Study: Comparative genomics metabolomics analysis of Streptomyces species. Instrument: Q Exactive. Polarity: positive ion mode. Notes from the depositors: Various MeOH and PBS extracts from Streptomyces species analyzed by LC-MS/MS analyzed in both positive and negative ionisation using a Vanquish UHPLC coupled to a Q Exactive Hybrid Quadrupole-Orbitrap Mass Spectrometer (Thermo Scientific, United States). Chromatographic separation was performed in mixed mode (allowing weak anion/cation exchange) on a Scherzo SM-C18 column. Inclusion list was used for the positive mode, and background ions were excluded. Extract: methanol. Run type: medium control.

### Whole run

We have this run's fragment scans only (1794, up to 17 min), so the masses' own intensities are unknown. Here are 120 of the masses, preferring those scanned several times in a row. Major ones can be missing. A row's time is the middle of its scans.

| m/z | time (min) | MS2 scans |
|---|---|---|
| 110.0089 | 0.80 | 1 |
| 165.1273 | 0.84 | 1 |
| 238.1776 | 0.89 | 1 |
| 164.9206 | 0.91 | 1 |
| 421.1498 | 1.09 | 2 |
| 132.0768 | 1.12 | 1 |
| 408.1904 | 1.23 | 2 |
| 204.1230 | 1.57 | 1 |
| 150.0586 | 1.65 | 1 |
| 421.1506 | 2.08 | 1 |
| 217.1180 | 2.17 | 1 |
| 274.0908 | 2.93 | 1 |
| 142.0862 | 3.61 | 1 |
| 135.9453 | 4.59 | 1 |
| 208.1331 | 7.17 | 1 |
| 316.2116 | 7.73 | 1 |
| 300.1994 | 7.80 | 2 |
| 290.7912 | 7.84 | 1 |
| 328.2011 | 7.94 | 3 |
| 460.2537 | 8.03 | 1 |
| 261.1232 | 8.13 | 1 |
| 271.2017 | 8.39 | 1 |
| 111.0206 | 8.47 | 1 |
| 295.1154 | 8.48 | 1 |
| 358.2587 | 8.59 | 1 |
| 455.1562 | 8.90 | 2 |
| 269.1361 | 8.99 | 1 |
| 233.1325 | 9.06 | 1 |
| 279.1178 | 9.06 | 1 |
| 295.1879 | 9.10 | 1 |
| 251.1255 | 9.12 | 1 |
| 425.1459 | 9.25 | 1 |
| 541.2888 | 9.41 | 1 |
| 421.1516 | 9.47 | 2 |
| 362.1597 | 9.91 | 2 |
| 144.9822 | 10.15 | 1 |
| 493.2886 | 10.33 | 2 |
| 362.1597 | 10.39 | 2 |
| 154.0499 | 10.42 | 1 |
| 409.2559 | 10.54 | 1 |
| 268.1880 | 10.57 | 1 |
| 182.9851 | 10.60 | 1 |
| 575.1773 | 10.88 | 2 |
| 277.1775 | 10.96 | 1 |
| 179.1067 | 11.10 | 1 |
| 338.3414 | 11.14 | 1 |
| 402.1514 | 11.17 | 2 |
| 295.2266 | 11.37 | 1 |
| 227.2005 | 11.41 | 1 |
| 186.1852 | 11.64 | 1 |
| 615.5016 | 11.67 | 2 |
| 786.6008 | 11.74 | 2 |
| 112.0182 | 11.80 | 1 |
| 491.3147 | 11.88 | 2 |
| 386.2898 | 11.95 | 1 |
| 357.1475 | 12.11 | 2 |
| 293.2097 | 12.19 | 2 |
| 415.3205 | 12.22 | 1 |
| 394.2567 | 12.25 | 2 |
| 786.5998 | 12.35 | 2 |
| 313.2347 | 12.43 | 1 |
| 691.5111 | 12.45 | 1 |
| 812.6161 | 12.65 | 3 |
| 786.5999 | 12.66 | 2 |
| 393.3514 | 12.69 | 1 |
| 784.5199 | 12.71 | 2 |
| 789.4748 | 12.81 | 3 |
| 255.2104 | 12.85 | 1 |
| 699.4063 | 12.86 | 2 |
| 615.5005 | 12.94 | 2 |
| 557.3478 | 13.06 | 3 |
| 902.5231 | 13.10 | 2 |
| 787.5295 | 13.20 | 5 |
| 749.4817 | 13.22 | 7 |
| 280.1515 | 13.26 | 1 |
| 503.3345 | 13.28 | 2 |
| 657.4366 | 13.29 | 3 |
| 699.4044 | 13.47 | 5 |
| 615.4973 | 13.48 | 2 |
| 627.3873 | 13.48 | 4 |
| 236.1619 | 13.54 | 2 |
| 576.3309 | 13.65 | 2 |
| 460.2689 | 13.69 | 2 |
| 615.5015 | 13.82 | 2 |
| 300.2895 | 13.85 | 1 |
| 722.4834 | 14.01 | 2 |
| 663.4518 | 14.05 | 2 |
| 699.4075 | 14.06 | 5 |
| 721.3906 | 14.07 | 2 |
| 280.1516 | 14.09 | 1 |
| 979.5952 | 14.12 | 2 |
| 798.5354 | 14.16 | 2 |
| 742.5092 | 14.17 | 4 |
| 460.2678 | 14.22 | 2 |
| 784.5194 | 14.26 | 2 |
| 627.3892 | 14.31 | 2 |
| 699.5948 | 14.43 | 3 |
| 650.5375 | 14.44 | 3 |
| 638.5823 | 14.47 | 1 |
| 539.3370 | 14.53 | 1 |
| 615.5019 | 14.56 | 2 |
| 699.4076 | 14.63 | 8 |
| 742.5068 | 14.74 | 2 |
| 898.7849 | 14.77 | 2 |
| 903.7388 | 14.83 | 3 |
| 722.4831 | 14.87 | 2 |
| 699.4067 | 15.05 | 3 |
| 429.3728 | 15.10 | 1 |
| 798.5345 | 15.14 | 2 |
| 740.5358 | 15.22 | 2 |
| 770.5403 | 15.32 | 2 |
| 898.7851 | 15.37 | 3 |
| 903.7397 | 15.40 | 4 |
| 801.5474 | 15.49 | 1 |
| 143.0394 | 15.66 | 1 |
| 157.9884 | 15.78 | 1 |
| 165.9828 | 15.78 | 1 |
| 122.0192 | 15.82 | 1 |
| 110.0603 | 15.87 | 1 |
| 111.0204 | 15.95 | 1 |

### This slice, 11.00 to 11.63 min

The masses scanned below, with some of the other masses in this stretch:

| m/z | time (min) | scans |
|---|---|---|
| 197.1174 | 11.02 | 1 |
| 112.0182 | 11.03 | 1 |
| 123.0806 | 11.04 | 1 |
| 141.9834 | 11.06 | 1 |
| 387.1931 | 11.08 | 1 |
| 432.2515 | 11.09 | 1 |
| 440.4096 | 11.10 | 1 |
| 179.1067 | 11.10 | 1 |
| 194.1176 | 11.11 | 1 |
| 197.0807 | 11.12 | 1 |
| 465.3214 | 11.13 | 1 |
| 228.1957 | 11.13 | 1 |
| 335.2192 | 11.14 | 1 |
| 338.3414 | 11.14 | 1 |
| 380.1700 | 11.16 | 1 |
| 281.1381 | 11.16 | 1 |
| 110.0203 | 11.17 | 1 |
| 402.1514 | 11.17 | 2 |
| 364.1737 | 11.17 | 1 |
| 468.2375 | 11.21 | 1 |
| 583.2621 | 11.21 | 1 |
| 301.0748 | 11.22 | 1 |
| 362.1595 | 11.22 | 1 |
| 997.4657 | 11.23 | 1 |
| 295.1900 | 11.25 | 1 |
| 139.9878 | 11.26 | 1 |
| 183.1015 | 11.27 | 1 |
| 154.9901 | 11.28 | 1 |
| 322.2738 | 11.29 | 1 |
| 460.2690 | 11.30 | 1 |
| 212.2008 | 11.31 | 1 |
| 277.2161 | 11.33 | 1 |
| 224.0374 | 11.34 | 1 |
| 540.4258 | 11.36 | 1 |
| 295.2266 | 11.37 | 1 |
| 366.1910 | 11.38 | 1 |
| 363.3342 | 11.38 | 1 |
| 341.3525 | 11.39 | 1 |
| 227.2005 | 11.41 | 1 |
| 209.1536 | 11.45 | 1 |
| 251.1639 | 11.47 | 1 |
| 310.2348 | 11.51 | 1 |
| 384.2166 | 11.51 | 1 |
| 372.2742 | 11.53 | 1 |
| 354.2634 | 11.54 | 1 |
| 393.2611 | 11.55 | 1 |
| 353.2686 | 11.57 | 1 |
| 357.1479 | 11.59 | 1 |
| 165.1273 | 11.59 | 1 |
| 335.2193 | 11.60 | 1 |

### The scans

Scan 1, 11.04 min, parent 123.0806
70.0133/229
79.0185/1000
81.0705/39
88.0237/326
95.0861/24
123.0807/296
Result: Ion C8H11O+, likely [M+H]+ of C8H10O; structure open. (p = 0.96).
Peak formulas, by exact mass: 79.0185 = C5H3O+ | 123.0807 = C8H11O+ (precursor)

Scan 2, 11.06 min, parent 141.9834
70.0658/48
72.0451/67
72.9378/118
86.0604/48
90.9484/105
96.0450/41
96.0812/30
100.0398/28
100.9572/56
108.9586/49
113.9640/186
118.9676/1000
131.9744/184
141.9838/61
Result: Likely chromium adduct ion: CrC2H6N2O2+. (p = 0.60)

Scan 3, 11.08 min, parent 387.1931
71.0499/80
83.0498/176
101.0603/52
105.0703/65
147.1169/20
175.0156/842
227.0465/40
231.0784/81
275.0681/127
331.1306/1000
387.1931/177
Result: Ion formula probably C21H27N2O5+.

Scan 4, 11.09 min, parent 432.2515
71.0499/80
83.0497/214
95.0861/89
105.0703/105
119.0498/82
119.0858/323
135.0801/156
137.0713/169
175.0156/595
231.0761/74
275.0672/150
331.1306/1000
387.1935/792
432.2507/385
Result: Small ions: 137.0713 C7H9N2O+, 119.0858 C9H11+, 105.0703 C8H9+, 95.0861 C7H11+, 83.0497 C5H7O+. No formula scored well. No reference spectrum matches.

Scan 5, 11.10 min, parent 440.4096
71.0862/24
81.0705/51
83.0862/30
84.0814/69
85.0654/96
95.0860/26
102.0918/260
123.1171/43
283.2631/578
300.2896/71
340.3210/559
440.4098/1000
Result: Ion C27H54NO3+, likely [M+H]+ of C27H53NO3; structure open. (p = 0.97). Class: Fatty Acyls.
Ranked candidates for C27H53NO3 [M+H]+: 20% CCCCCCCCCCCCCCCC(=O)OCCN1C(C)(C)CC(O)CC1(C)C (in silico) | 80% something else
Peak formulas, by exact mass: 71.0862 = C5H11+ | 81.0705 = C6H9+ | 83.0862 = C6H11+ | 84.0814 = C5H10N+ | 85.0654 = C5H9O+ | 95.0860 = C7H11+ | 102.0918 = C5H12NO+ | 123.1171 = C9H15+ | 283.2631 = C18H35O2+ | 300.2896 = C18H38NO2+ | 340.3210 = C21H42NO2+ | 440.4098 = C27H54NO3+ (precursor)

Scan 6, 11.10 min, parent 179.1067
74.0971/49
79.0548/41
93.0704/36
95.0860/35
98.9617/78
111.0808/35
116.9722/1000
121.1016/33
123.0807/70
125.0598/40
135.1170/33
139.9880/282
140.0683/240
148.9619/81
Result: The ion is C11H15O2+. A better scan would help confirm this. Some main peaks are unassigned, so the spectrum may be mixed.

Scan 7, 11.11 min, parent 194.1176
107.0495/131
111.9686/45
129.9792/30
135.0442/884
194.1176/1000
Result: Tentatively (4-carboxyphenyl)methyl-trimethylazanium, C[N+](C)(C)Cc1ccc(C(=O)O)cc1 or a related isomer (C11H16NO2, [M]+). (p = 0.52).
Ranked candidates for C11H16NO2 [M]+: 49% (4-carboxyphenyl)methyl-trimethylazanium, C[N+](C)(C)Cc1ccc(C(=O)O)cc1 | 6% (3-carboxyphenyl)methyl-trimethylazanium, C[N+](C)(C)Cc1cccc(C(=O)O)c1 | 45% something else
Peak formulas, by exact mass: 107.0495 = C7H7O+ | 135.0442 = C8H7O2+ | 194.1176 = C11H16NO2+ (precursor)

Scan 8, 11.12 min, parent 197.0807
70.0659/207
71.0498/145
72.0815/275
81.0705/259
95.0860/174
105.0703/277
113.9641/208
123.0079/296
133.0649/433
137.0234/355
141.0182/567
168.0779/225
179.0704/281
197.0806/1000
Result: Neutral losses: H2O to 179.0704, C4H8 to 141.0182, CH2O2 + H2O to 133.0649. Small ions: 141.0182 C6H5O4+, 105.0703 C8H9+, 95.0860 C7H11+, 81.0705 C6H9+. No formula scored well. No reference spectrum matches.

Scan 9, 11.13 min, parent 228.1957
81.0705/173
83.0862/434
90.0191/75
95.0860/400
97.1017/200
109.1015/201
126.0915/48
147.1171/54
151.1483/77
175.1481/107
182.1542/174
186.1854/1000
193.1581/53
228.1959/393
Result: Ion C13H26NO2+, likely [M+H]+ of C13H25NO2; structure open. (p = 0.84).
Peak formulas, by exact mass: 81.0705 = C6H9+ | 83.0862 = C6H11+ | 95.0860 = C7H11+ | 97.1017 = C7H13+ | 109.1015 = C8H13+ | 126.0915 = C7H12NO+ | 147.1171 = C11H15+ | 151.1483 = C11H19+ | 175.1481 = C13H19+ | 182.1542 = C11H20NO+ | 186.1854 = C11H24NO+ | 228.1959 = C13H26NO2+ (precursor)

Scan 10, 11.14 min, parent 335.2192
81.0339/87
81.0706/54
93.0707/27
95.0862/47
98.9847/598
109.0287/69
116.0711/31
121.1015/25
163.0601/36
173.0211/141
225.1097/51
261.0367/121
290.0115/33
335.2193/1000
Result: Ion formula probably C18H32NaO4+. A better scan would help confirm this. (p = 0.81).
Peak formulas, by exact mass: 81.0339 = C5H5O+ | 81.0706 = C6H9+ | 93.0707 = C7H9+ | 95.0862 = C7H11+ | 109.0287 = C6H5O2+ | 121.1015 = C9H13+ | 225.1097 = C10H18NaO4+ | 335.2193 = C18H32NaO4+ (precursor)

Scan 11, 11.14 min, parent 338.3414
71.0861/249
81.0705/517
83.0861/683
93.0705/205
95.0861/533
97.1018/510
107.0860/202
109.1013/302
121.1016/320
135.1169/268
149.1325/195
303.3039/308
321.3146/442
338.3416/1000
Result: Ion C22H44NO+, likely [M+H]+ of C22H43NO; structure open. (p = 0.96). Class: Fatty Acyls.
Peak formulas, by exact mass: 71.0861 = C5H11+ | 81.0705 = C6H9+ | 83.0861 = C6H11+ | 93.0705 = C7H9+ | 95.0861 = C7H11+ | 97.1018 = C7H13+ | 107.0860 = C8H11+ | 109.1013 = C8H13+ | 121.1016 = C9H13+ | 135.1169 = C10H15+ | 149.1325 = C11H17+ | 338.3416 = C22H44NO+ (precursor)

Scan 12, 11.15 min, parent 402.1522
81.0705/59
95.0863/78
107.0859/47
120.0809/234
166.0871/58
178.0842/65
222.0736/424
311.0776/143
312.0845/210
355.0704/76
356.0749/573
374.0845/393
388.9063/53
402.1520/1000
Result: Ion formula probably C19H25NNaO7+. Another ion of the same compound would help confirm this. (p = 0.76).
Peak formulas, by exact mass: 81.0705 = C6H9+ | 95.0863 = C7H11+ | 107.0859 = C8H11+ | 120.0809 = C8H10N+ | 166.0871 = C9H12NO2+ | 178.0842 = C8H13NNaO2+ | 222.0736 = C9H13NNaO4+ | 312.0845 = C15H15NNaO5+ | 402.1520 = C19H25NNaO7+ (precursor)

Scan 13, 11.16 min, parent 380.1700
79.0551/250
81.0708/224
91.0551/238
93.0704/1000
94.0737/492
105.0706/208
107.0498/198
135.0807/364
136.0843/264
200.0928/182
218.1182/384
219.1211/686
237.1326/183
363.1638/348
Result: Ion formula probably C19H26NO7+. (p = 0.77).
Peak formulas, by exact mass: 79.0551 = C6H7+ | 81.0708 = C6H9+ | 91.0551 = C7H7+ | 93.0704 = C7H9+ | 105.0706 = C8H9+ | 107.0498 = C7H7O+ | 135.0807 = C9H11O+ | 200.0928 = C9H14NO4+ | 218.1182 = C13H16NO2+

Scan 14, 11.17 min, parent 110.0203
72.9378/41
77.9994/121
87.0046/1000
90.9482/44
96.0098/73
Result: Reads as inorganic or metal-containing ion. A better scan would help confirm this. (p = 0.90)

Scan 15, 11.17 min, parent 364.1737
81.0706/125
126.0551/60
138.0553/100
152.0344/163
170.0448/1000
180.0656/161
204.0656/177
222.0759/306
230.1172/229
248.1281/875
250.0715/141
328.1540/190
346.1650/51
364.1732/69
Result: Ion C19H26NO6+, likely [M+H]+ of C19H25NO6; structure open. (p = 0.96).
Peak formulas, by exact mass: 81.0706 = C6H9+ | 126.0551 = C6H8NO2+ | 138.0553 = C7H8NO2+ | 152.0344 = C7H6NO3+ | 170.0448 = C7H8NO4+ | 180.0656 = C9H10NO3+ | 204.0656 = C11H10NO3+ | 222.0759 = C11H12NO4+ | 230.1172 = C14H16NO2+ | 248.1281 = C14H18NO3+ | 250.0715 = C12H12NO5+ | 346.1650 = C19H24NO5+ | 364.1732 = C19H26NO6+ (precursor)

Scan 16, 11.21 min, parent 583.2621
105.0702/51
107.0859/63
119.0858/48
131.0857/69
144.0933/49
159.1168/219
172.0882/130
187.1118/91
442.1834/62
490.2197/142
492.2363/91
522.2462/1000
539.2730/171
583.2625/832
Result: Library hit: Geldanamycin; C29H40N2O9; [M+Na]+; COc1c(O)cc2c(O)c1C=C(C)CC(OC)C(O)C(C)C=C(C)C(OC(N)=O)C(OC)C=CC=C(C)C(=O)N2. No standard was run, so an isomer is possible.
Peak formulas, by exact mass: 105.0702 = C8H9+ | 107.0859 = C8H11+ | 119.0858 = C9H11+ | 131.0857 = C10H11+ | 159.1168 = C12H15+ | 172.0882 = C12H12O+• | 187.1118 = C13H15O+ | 442.1834 = C22H29NNaO7+ | 490.2197 = C27H33NNaO6+ | 492.2363 = C27H35NNaO6+ | 522.2462 = C28H37NNaO7+ | 539.2730 = C28H40N2NaO7+ | 583.2625 = C29H40N2NaO9+ (precursor)

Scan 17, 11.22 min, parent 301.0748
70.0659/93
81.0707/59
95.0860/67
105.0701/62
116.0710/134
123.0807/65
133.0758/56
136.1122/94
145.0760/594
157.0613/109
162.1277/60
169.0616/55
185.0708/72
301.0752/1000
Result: Small ions: 145.0760 C9H9N2+, 123.0807 C8H11O+, 105.0701 C8H9+, 95.0860 C7H11+. No formula scored well. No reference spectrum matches.

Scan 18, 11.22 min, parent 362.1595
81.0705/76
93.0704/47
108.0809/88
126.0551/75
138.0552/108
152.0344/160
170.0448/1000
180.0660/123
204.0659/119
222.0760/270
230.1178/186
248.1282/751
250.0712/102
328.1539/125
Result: The ion is C19H24NO6+. (p = 0.93).
Peak formulas, by exact mass: 81.0705 = C6H9+ | 93.0704 = C7H9+ | 108.0809 = C7H10N+ | 126.0551 = C6H8NO2+ | 138.0552 = C7H8NO2+ | 152.0344 = C7H6NO3+ | 170.0448 = C7H8NO4+ | 180.0660 = C9H10NO3+ | 204.0659 = C11H10NO3+ | 222.0760 = C11H12NO4+ | 230.1178 = C14H16NO2+ | 248.1282 = C14H18NO3+ | 250.0712 = C12H12NO5+

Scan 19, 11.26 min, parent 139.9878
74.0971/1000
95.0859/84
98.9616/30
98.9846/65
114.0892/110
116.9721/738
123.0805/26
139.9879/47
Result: Reads as inorganic or metal-containing ion. A better scan would help confirm this. (p = 0.78)

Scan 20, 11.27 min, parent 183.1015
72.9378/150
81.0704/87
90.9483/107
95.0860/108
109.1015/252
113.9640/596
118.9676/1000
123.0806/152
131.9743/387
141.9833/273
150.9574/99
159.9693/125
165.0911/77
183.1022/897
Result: The ion is C10H15O3+. Some main peaks are unassigned, so the spectrum may be mixed.

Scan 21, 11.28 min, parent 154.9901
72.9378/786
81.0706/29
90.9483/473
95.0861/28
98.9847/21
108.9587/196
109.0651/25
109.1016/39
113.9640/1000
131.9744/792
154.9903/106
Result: Reads as inorganic or metal-containing ion. (p = 0.80)

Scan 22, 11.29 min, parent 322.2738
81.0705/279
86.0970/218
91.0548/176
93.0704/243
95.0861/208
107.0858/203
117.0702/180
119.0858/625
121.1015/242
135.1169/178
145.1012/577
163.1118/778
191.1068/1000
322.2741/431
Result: Ion C20H36NO2+, likely [M+H]+ of C20H35NO2; structure open. (p = 0.82).
Peak formulas, by exact mass: 81.0705 = C6H9+ | 86.0970 = C5H12N+ | 91.0548 = C7H7+ | 93.0704 = C7H9+ | 95.0861 = C7H11+ | 107.0858 = C8H11+ | 117.0702 = C9H9+ | 119.0858 = C9H11+ | 121.1015 = C9H13+ | 135.1169 = C10H15+ | 145.1012 = C11H13+ | 163.1118 = C11H15O+ | 322.2741 = C20H36NO2+ (precursor)

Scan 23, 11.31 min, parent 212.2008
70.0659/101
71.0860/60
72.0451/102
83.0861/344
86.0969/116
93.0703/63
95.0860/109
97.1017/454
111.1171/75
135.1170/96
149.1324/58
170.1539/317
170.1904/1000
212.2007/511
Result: Ion C13H26NO+, likely [M+H]+ of C13H25NO; structure open. (p = 0.81).
Ranked candidates for C13H25NO [M+H]+: 15% N-undec-10-enylacetamide, C=CCCCCCCCCCNC(C)=O | 85% something else
Peak formulas, by exact mass: 70.0659 = C4H8N+ | 71.0860 = C5H11+ | 72.0451 = C3H6NO+ | 83.0861 = C6H11+ | 86.0969 = C5H12N+ | 93.0703 = C7H9+ | 95.0860 = C7H11+ | 97.1017 = C7H13+ | 111.1171 = C8H15+ | 135.1170 = C10H15+ | 149.1324 = C11H17+ | 170.1539 = C10H20NO+ | 170.1904 = C11H24N+ | 212.2007 = C13H26NO+ (precursor)

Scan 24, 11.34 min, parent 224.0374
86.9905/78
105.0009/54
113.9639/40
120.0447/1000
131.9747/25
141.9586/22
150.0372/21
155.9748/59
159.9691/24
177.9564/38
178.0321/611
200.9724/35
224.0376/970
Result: Dihydroaeruginoic acid, C10H9NO3S, [M+H]+, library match (level 2). SMILES c1(C2=NC(C(=O)O)CS2)ccccc1O. Belongs to Organic acids and derivatives > Carboxylic acids and derivatives.
Peak formulas, by exact mass: 86.9905 = C3H3OS+ | 105.0009 = C3H5O2S+ | 120.0447 = C7H6NO+ | 178.0321 = C9H8NOS+ | 224.0376 = C10H10NO3S+ (precursor)

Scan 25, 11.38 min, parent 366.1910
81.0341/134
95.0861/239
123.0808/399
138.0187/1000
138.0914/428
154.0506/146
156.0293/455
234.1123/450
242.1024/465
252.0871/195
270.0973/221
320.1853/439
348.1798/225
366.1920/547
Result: Ion C19H28NO6+, likely [M+H]+ of C19H27NO6; structure open. (p = 0.98).
Ranked candidates for C19H27NO6 [M+H]+: 45% Harzianic acid, CCCC=CC=CC(O)=C1C(=O)C(CC(O)(C(=O)O)C(C)C)N(C)C1=O | 55% something else
Peak formulas, by exact mass: 81.0341 = C5H5O+ | 95.0861 = C7H11+ | 123.0808 = C8H11O+ | 138.0187 = C6H4NO3+ | 138.0914 = C8H12NO+ | 154.0506 = C7H8NO3+ | 156.0293 = C6H6NO4+ | 234.1123 = C13H16NO3+ | 242.1024 = C11H16NO5+ | 252.0871 = C12H14NO5+ | 270.0973 = C12H16NO6+ | 366.1920 = C19H28NO6+ (precursor)

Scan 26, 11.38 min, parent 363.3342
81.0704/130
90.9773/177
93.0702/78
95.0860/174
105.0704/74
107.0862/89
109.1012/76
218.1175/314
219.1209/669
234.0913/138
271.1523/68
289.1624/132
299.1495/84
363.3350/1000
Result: The ion is C21H44N2NaO+. Another ion of the same compound would help confirm this.

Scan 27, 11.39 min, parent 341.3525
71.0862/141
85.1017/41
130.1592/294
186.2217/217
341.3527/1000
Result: Likely 1-dodecyl-3-octylurea, CCCCCCCCCCCCNC(=O)NCCCCCCCC or a close isomer (C21H44N2O, [M+H]+). (p = 0.72). Class: Organic carbonic acids and derivatives.
Peak formulas, by exact mass: 71.0862 = C5H11+ | 85.1017 = C6H13+ | 130.1592 = C8H20N+ | 186.2217 = C12H28N+ | 341.3527 = C21H45N2O+ (precursor)

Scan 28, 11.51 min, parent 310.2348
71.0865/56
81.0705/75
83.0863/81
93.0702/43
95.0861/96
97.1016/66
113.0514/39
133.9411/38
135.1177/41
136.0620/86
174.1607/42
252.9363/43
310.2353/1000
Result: Likely Lauryl diethanolamide, CCCCCCCCCCCC(=O)N(CCO)CCO or a close isomer (C16H33NO3, [M+Na]+). (p = 0.89). Class: Fatty Acyls. Another ion of the same compound would help confirm this.
Peak formulas, by exact mass: 71.0865 = C5H11+ | 81.0705 = C6H9+ | 83.0863 = C6H11+ | 93.0702 = C7H9+ | 95.0861 = C7H11+ | 97.1016 = C7H13+ | 135.1177 = C10H15+ | 310.2353 = C16H33NNaO3+ (precursor)

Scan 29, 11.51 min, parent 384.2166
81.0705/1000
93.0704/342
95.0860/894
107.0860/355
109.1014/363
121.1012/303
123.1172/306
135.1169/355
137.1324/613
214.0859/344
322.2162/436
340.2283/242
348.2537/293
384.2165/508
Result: Ion formula probably C23H30NO4+. (p = 0.63).
Peak formulas, by exact mass: 81.0705 = C6H9+ | 93.0704 = C7H9+ | 95.0860 = C7H11+ | 107.0860 = C8H11+ | 109.1014 = C8H13+ | 121.1012 = C9H13+ | 123.1172 = C9H15+ | 135.1169 = C10H15+ | 137.1324 = C10H17+ | 214.0859 = C13H12NO2+ | 322.2162 = C22H28NO+ | 340.2283 = C22H30NO2+ | 384.2165 = C23H30NO4+ (precursor)

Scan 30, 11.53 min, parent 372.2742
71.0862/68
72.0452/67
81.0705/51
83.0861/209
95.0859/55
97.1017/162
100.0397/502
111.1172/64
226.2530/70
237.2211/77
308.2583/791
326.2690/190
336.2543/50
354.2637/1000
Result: Ion C20H38NO5+, likely [M+H]+ of C20H37NO5; structure open. (p = 0.99).
Ranked candidates for C20H37NO5 [M+H]+: 18% CCCCCCCCCCCCCCC(NC(=O)CCC(=O)O)C(=O)O (in silico) | 82% something else
Peak formulas, by exact mass: 71.0862 = C5H11+ | 72.0452 = C3H6NO+ | 81.0705 = C6H9+ | 83.0861 = C6H11+ | 95.0859 = C7H11+ | 97.1017 = C7H13+ | 100.0397 = C4H6NO2+ | 111.1172 = C8H15+ | 226.2530 = C15H32N+ | 237.2211 = C16H29O+ | 308.2583 = C19H34NO2+ | 326.2690 = C19H36NO3+ | 336.2543 = C20H34NO3+ | 354.2637 = C20H36NO4+

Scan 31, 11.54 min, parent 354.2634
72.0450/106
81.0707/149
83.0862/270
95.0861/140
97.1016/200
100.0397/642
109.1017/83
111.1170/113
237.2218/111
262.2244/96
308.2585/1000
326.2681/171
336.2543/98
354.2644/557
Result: Elutes with scan 30, and the two masses fit one molecule, C20H37NO5, as [M+H]+ there and [M+H-H2O]+ here. That would make the ion C20H36NO4+.
Peak formulas, by exact mass: 72.0450 = C3H6NO+ | 81.0707 = C6H9+ | 83.0862 = C6H11+ | 95.0861 = C7H11+ | 97.1016 = C7H13+ | 100.0397 = C4H6NO2+ | 109.1017 = C8H13+ | 111.1170 = C8H15+ | 237.2218 = C16H29O+ | 308.2585 = C19H34NO2+ | 336.2543 = C20H34NO3+ | 354.2644 = C20H36NO4+ (precursor)

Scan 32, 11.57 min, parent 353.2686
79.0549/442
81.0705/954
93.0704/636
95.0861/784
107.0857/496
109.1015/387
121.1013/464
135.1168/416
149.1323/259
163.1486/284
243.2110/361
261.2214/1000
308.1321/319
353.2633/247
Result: Lipid MG 18:3 (C21H36O4, [M+H]+); chains and positions are not fixed. (p = 0.91).
Peak formulas, by exact mass: 79.0549 = C6H7+ | 81.0705 = C6H9+ | 93.0704 = C7H9+ | 95.0861 = C7H11+ | 107.0857 = C8H11+ | 109.1015 = C8H13+ | 121.1013 = C9H13+ | 135.1168 = C10H15+ | 149.1323 = C11H17+ | 163.1486 = C12H19+ | 243.2110 = C18H27+ | 261.2214 = C18H29O+

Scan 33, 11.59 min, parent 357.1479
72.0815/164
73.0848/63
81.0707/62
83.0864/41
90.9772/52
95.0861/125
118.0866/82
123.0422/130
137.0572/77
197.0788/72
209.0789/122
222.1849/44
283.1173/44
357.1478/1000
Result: Small ions: 118.0866 C5H12NO2+, 95.0861 C7H11+. No formula scored well. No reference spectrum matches.

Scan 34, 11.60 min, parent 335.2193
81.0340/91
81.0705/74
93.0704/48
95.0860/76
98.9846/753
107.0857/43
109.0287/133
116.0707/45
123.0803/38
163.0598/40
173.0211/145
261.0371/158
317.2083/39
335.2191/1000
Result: Ion formula probably C18H32NaO4+. Another ion of the same compound would help confirm this. (p = 0.79).
Peak formulas, by exact mass: 81.0340 = C5H5O+ | 81.0705 = C6H9+ | 93.0704 = C7H9+ | 95.0860 = C7H11+ | 107.0857 = C8H11+ | 109.0287 = C6H5O2+ | 123.0803 = C8H11O+ | 335.2191 = C18H32NaO4+ (precursor)

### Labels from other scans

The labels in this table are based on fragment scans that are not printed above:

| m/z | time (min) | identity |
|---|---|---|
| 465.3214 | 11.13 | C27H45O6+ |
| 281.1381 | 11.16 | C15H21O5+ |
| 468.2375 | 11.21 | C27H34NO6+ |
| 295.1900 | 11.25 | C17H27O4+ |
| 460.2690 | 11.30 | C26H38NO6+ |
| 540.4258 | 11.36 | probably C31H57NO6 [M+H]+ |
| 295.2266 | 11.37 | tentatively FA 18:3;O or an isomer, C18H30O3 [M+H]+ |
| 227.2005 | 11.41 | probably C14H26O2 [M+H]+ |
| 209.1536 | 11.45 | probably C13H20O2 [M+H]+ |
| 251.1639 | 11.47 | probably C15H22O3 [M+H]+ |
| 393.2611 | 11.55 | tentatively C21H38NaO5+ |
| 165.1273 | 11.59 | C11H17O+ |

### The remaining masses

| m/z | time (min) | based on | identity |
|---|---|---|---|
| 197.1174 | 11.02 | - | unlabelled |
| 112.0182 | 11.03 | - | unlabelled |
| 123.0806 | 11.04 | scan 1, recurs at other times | probably C8H10O [M+H]+ (perhaps background, or a peak's tail) |
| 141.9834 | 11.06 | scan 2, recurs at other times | probably a chromium adduct ion (perhaps background, or a peak's tail) |
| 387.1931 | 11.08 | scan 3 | tentatively C21H27N2O5+ |
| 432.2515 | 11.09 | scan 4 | unlabelled |
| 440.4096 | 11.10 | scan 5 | probably C27H53NO3 [M+H]+ |
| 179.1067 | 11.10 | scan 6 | probably C11H15O2+ (the spectrum may be mixed) |
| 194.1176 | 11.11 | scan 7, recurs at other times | tentatively (4-carboxyphenyl)methyl-trimethylazanium or an isomer, C11H16NO2 [M]+, usually a lab contaminant (perhaps background, or a peak's tail) |
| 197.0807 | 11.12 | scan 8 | unlabelled |
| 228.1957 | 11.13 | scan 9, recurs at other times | probably C13H25NO2 [M+H]+ (perhaps background, or a peak's tail) |
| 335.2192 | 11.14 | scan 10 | tentatively C18H32NaO4+ |
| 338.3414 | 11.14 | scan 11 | probably C22H43NO [M+H]+ |
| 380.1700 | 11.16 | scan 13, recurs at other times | tentatively C19H26NO7+ (perhaps background, or a peak's tail) |
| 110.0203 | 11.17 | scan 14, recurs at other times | probably an inorganic or metal-containing ion (perhaps background, or a peak's tail) |
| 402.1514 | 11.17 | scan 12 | tentatively C19H25NNaO7+ |
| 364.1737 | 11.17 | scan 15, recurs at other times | probably C19H25NO6 [M+H]+ (perhaps background, or a peak's tail) |
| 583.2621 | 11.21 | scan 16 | putatively Geldanamycin, C29H40N2O9 [M+Na]+ |
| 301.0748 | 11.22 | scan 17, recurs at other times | unlabelled (perhaps background, or a peak's tail) |
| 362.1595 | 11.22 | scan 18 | C19H24NO6+ |
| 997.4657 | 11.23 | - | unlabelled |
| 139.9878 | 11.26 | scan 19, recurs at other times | probably an inorganic or metal-containing ion (perhaps background, or a peak's tail) |
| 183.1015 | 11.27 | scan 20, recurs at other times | probably C10H15O3+ (the spectrum may be mixed) (perhaps background, or a peak's tail) |
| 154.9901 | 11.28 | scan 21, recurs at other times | probably an inorganic or metal-containing ion (perhaps background, or a peak's tail) |
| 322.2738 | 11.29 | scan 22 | probably C20H35NO2 [M+H]+ |
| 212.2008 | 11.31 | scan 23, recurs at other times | probably C13H25NO [M+H]+ (perhaps background, or a peak's tail) |
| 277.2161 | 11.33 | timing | probably [M+H-H2O]+ of the molecule that gives 295.2266 (tentatively FA 18:3;O or an isomer) |
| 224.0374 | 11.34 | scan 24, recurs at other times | putatively Dihydroaeruginoic acid, C10H9NO3S [M+H]+ (perhaps background, or a peak's tail) |
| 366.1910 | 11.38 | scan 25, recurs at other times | probably C19H27NO6 [M+H]+ (perhaps background, or a peak's tail) |
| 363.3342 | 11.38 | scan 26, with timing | probably [M+Na]+ of the molecule that gives 341.3525 (likely 1-dodecyl-3-octylurea or an isomer), usually a lab contaminant |
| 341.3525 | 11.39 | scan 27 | likely 1-dodecyl-3-octylurea or an isomer, C21H44N2O [M+H]+, usually a lab contaminant |
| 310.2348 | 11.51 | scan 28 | likely Lauryl diethanolamide or an isomer, C16H33NO3 [M+Na]+, usually a lab contaminant |
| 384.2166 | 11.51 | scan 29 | tentatively C23H30NO4+ |
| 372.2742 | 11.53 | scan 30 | probably C20H37NO5 [M+H]+ |
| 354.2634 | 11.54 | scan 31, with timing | probably [M+H-H2O]+ of the molecule that gives 372.2742 (C20H37NO5) |
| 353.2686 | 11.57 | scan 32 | MG 18:3, C21H36O4 [M+H]+ |
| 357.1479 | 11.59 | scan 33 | unlabelled |
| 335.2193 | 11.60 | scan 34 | tentatively C18H32NaO4+ |

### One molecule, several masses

- At 11.37 min, 2 masses probably come from one molecule, tentatively FA 18:3;O or an isomer (C18H30O3): 295.2266 [M+H]+ and 277.2161 [M+H-H2O]+.
- At 11.39 min, 2 masses probably come from one molecule, likely 1-dodecyl-3-octylurea or an isomer (C21H44N2O), usually a lab contaminant: 341.3525 [M+H]+ and 363.3342 [M+Na]+.
- At 11.53 min, 2 masses probably come from one molecule, C20H37NO5: 372.2742 [M+H]+ and 354.2634 [M+H-H2O]+.